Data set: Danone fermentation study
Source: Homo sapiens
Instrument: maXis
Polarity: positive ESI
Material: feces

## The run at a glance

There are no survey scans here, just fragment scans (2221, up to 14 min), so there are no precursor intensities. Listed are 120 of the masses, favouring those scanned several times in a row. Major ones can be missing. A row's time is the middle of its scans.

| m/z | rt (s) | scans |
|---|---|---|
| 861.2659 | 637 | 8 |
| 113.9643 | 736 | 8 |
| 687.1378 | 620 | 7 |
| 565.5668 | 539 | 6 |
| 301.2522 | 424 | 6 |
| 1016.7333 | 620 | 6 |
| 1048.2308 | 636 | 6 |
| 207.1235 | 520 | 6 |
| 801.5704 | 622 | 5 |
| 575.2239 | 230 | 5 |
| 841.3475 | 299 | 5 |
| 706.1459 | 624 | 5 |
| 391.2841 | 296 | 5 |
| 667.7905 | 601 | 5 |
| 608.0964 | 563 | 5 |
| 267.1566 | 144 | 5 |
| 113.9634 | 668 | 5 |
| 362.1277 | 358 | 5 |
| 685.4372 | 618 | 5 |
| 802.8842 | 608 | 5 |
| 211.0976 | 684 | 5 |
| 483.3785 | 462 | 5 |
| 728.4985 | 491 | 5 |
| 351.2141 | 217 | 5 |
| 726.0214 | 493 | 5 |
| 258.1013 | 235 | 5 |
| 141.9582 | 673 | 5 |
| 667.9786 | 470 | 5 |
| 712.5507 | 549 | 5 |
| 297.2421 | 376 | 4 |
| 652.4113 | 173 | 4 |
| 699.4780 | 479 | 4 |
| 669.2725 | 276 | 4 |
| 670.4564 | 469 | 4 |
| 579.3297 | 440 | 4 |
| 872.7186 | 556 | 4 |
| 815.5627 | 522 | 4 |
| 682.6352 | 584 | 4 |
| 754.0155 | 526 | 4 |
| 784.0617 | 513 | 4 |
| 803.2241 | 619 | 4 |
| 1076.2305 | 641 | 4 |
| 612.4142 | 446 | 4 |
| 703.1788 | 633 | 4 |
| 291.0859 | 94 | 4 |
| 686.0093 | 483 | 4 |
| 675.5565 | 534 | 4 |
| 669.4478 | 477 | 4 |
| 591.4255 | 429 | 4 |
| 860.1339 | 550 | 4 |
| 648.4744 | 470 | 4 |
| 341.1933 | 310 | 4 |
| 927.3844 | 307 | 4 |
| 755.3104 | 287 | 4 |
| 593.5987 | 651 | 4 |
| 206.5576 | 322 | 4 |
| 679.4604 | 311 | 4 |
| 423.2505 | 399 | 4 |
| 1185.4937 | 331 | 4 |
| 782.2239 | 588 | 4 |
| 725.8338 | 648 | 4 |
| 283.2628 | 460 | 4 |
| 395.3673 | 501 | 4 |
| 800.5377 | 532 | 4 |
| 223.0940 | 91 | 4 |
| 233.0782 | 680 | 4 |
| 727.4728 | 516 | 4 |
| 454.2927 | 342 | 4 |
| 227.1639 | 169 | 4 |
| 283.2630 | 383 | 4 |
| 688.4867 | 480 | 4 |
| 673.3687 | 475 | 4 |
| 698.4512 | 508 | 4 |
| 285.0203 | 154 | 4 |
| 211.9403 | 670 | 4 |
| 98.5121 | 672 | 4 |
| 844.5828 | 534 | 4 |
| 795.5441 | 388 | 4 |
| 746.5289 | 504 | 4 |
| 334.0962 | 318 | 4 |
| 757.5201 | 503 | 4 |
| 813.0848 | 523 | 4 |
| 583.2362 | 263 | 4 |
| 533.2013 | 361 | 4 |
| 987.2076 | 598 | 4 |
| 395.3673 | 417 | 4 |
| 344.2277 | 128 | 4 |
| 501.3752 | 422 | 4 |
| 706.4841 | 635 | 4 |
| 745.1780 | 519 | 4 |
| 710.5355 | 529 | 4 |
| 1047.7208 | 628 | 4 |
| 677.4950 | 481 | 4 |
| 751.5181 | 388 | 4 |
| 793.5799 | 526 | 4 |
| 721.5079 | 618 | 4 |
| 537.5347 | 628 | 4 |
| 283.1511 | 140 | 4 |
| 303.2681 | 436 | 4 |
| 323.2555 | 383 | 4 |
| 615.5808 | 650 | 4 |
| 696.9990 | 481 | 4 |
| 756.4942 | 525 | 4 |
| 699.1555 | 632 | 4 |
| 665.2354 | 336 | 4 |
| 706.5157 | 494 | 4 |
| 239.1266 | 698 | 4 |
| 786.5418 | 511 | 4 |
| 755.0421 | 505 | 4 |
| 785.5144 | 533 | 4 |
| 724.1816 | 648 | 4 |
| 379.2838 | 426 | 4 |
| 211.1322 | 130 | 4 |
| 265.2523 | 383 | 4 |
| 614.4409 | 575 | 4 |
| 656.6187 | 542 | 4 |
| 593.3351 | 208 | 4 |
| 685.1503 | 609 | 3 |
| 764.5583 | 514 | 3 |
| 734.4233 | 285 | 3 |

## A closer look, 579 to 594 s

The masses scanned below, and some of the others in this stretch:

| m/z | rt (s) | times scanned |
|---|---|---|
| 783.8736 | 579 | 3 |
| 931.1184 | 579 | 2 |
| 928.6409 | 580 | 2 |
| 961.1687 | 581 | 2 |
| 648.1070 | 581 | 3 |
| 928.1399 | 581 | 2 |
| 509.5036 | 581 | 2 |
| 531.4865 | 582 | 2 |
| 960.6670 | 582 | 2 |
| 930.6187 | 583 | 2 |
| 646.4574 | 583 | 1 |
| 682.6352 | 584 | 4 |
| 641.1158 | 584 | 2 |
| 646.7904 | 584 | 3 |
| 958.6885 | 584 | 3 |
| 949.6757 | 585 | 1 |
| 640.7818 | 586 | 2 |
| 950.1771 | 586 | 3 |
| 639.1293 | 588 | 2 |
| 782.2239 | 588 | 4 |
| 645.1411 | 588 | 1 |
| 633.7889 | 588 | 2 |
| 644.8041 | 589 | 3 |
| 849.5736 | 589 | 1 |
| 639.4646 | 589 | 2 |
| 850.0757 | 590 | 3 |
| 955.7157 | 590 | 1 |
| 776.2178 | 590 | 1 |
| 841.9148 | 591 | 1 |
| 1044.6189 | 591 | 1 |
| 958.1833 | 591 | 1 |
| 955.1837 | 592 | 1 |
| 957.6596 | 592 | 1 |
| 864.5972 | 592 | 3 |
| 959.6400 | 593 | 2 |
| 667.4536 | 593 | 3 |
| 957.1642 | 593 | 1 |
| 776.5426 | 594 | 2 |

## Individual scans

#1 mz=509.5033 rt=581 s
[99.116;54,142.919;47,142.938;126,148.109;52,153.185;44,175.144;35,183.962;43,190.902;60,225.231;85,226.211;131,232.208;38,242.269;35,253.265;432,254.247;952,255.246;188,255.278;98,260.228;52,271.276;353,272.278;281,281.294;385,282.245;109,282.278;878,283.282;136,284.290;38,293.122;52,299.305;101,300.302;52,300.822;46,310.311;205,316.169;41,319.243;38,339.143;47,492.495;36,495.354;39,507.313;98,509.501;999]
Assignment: Tentatively N-[2-(tetradecanoylamino)ethyl]hexadecanamide, CCCCCCCCCCCCCCCC(=O)NCCNC(=O)CCCCCCCCCCCCC or a related isomer (C32H64N2O2, [M+H]+). A better scan would help confirm this. (p = 0.62).
Peak formulas, by exact mass:
- 99.116 = C7H15+
- 225.231 = C14H29N2+
- 254.247 = C16H32NO+
- 281.294 = C18H37N2+
- 282.278 = C18H36NO+
- 299.305 = C18H39N2O+
- 310.311 = C20H40NO+
- 509.501 = C32H65N2O2+ (precursor)

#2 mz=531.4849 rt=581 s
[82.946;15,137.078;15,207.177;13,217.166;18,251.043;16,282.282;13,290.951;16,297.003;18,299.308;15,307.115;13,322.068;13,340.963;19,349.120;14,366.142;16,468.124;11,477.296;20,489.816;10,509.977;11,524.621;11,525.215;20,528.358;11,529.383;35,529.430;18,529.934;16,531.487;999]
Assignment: Elutes with scan 1, and together they fit one molecule, C32H64N2O2, as [M+H]+ there and [M+Na]+ here. So this ion is probably C32H64N2NaO2+.

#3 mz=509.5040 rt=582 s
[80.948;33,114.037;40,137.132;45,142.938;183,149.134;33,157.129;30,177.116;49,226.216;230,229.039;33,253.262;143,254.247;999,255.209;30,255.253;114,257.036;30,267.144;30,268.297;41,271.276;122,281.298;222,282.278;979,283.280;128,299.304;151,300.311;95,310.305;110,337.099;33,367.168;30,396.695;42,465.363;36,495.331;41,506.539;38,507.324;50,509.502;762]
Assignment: Tentatively N-[2-(tetradecanoylamino)ethyl]hexadecanamide, CCCCCCCCCCCCCCCC(=O)NCCNC(=O)CCCCCCCCCCCCC or a related isomer (C32H64N2O2, [M+H]+). A better scan would help confirm this. (p = 0.62).
Peak formulas, by exact mass:
- 137.132 = C10H17+
- 226.216 = C14H28NO+
- 253.262 = C16H33N2+
- 254.247 = C16H32NO+
- 282.278 = C18H36NO+
- 299.304 = C18H39N2O+
- 509.502 = C32H65N2O2+ (precursor)

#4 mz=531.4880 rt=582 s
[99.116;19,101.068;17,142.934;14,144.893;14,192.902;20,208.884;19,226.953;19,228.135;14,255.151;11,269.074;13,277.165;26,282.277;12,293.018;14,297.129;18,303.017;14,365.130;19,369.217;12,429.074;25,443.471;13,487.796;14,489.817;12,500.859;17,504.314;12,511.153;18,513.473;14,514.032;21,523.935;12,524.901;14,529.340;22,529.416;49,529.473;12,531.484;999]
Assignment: Comes out with scan 1, and together they fit one molecule, C32H64N2O2, as [M+H]+ there and [M+Na]+ here. The ion is then C32H64N2NaO2+.

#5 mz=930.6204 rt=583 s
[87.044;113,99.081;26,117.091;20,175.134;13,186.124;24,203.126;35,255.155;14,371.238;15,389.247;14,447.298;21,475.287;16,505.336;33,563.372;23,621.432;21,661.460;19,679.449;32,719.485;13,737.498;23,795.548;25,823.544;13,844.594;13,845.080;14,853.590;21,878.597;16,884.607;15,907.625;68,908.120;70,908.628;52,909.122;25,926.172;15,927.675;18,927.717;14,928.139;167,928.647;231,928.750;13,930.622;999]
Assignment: Small ions: 117.091 C6H13O2+, 99.081 C6H11O+, 87.044 C4H7O2+.

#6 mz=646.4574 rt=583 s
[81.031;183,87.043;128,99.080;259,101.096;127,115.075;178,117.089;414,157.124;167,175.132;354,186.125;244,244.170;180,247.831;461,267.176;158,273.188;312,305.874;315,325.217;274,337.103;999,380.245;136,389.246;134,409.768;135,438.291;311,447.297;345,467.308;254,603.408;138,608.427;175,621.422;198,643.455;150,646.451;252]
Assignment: Small ions: 101.096 C6H13O+, 87.043 C4H7O2+.

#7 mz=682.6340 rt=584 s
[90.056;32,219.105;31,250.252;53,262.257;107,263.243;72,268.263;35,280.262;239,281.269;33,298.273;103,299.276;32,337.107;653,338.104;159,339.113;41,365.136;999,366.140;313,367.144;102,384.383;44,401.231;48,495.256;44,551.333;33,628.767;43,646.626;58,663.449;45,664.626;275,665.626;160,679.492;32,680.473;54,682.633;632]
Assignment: The ion is C42H84NO5+. A better scan would help confirm this.

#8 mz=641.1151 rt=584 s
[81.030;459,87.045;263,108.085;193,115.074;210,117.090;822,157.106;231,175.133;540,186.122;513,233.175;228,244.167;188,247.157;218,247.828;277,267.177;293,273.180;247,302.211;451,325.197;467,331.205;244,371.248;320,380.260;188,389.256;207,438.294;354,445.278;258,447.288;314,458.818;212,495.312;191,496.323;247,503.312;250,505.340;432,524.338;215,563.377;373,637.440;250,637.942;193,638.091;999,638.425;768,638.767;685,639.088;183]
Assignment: Best ion formula, uncertain: C30H25O16+. A better scan would help confirm this. Some main peaks are unassigned, so the spectrum may be mixed.

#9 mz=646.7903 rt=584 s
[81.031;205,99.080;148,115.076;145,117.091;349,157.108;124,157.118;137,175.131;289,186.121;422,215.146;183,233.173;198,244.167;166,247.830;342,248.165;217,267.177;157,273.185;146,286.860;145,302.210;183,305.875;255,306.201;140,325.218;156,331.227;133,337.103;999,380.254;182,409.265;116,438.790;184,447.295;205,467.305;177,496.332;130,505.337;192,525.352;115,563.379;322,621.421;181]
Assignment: Small ions: 157.108 C6H13N4O+, 117.091 C6H13O2+, 99.080 C6H11O+.

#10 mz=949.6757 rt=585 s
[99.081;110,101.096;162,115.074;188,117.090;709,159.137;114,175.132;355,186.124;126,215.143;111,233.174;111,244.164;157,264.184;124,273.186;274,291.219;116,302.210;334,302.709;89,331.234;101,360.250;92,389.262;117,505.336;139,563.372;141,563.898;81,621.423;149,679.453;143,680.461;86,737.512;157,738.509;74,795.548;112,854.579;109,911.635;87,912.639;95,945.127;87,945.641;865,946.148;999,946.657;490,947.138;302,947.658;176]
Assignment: Small ions: 101.096 C6H13O+, 99.081 C6H11O+.

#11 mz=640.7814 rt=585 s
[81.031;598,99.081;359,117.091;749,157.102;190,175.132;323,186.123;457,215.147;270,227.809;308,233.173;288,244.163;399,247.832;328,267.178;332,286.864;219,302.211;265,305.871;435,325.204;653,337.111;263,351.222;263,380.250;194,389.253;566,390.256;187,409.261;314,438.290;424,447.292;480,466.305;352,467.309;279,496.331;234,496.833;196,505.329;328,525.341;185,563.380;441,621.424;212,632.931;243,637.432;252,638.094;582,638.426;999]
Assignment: Small ions: 157.102 C12H13+, 117.091 C6H13O2+.

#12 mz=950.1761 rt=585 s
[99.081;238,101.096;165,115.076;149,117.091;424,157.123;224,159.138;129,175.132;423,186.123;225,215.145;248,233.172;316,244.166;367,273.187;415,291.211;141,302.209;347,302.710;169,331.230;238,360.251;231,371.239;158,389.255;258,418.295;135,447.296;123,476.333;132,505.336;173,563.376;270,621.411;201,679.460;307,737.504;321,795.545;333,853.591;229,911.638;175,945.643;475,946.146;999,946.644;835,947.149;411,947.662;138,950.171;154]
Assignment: Small ions: 157.123 C9H17O2+, 115.076 C6H11O2+, 99.081 C6H11O+.

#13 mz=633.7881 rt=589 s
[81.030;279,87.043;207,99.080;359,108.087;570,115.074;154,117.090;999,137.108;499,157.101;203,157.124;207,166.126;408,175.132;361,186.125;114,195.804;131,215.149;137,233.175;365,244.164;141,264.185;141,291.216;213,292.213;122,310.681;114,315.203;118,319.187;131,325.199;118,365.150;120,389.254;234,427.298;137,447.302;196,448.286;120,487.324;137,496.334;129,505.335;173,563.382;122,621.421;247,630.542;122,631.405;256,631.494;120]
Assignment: Small ions: 157.101 C12H13+, 137.108 C8H13N2+.

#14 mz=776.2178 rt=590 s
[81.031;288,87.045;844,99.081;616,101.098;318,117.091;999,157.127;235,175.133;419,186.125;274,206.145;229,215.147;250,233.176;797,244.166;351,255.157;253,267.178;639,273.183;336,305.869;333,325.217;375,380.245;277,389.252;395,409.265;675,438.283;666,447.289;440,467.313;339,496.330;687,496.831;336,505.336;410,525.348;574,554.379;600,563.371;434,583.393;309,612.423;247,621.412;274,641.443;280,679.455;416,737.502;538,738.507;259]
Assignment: Small ions: 117.091 C6H13O2+, 99.081 C6H11O+, 87.045 C4H7O2+.

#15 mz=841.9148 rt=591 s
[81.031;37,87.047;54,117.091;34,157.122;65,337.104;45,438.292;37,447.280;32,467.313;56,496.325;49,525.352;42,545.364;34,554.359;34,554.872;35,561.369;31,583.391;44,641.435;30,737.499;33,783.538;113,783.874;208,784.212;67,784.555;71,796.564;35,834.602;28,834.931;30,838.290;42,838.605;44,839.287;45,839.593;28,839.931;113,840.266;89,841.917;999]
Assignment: Small ions: 157.122 C9H17O2+, 117.091 C6H13O2+.

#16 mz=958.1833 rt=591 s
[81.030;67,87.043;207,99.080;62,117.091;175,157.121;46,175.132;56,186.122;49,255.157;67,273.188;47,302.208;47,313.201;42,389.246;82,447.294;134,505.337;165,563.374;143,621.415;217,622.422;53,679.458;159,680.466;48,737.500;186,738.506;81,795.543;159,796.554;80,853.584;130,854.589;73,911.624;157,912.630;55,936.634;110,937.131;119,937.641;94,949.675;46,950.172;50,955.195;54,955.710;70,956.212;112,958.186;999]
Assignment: Small ions: 117.091 C6H13O2+, 87.043 C4H7O2+.

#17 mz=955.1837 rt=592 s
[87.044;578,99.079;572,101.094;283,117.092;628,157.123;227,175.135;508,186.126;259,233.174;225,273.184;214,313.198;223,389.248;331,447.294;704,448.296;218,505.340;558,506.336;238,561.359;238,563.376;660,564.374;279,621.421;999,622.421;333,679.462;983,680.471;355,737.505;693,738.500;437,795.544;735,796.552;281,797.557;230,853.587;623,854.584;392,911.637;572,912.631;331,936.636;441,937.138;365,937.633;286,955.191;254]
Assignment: Small ions: 117.092 C6H13O2+, 87.044 C4H7O2+.

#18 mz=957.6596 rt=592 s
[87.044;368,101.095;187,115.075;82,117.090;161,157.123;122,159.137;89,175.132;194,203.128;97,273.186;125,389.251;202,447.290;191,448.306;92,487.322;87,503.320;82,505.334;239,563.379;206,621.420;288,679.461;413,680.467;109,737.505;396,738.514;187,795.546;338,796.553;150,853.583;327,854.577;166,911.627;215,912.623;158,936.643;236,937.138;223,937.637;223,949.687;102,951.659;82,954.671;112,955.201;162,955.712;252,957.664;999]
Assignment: Small ions: 115.075 C6H11O2+, 87.044 C4H7O2+.

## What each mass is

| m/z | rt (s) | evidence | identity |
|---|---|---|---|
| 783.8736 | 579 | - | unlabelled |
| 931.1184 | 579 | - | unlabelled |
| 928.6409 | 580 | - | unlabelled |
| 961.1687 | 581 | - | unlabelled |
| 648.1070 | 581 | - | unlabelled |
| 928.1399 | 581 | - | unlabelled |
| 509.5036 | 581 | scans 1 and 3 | tentatively N-[2-(tetradecanoylamino)ethyl]hexadecanamide or an isomer, C32H64N2O2 [M+H]+, usually a lab contaminant |
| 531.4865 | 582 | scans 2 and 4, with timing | probably [M+Na]+ of the molecule that gives 509.5036 (C32H64N2O2), usually a lab contaminant |
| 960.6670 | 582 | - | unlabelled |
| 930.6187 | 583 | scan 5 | unlabelled |
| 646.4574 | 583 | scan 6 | unlabelled |
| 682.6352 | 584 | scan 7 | probably C42H84NO5+ |
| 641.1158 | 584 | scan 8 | tentatively C30H25O16+ (the spectrum may be mixed) |
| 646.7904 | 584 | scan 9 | unlabelled |
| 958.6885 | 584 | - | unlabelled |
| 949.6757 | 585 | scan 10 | unlabelled |
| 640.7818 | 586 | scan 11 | unlabelled |
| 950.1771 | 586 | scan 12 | unlabelled |
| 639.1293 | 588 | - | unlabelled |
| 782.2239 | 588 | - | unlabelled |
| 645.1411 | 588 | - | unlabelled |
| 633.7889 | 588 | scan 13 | unlabelled |
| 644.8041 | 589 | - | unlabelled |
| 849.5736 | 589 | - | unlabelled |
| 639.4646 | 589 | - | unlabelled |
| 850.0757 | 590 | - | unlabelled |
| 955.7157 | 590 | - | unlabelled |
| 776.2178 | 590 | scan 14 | unlabelled |
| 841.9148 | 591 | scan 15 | unlabelled |
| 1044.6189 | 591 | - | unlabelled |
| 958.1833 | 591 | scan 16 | unlabelled |
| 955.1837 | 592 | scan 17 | unlabelled |
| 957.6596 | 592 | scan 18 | unlabelled |
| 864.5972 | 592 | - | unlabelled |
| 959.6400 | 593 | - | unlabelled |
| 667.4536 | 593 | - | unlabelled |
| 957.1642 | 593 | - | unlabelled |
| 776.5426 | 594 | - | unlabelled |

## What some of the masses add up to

- At 581 s, 2 masses probably come from one molecule, tentatively N-[2-(tetradecanoylamino)ethyl]hexadecanamide or an isomer (C32H64N2O2), usually a lab contaminant: 509.5036 [M+H]+ and 531.4865 [M+Na]+.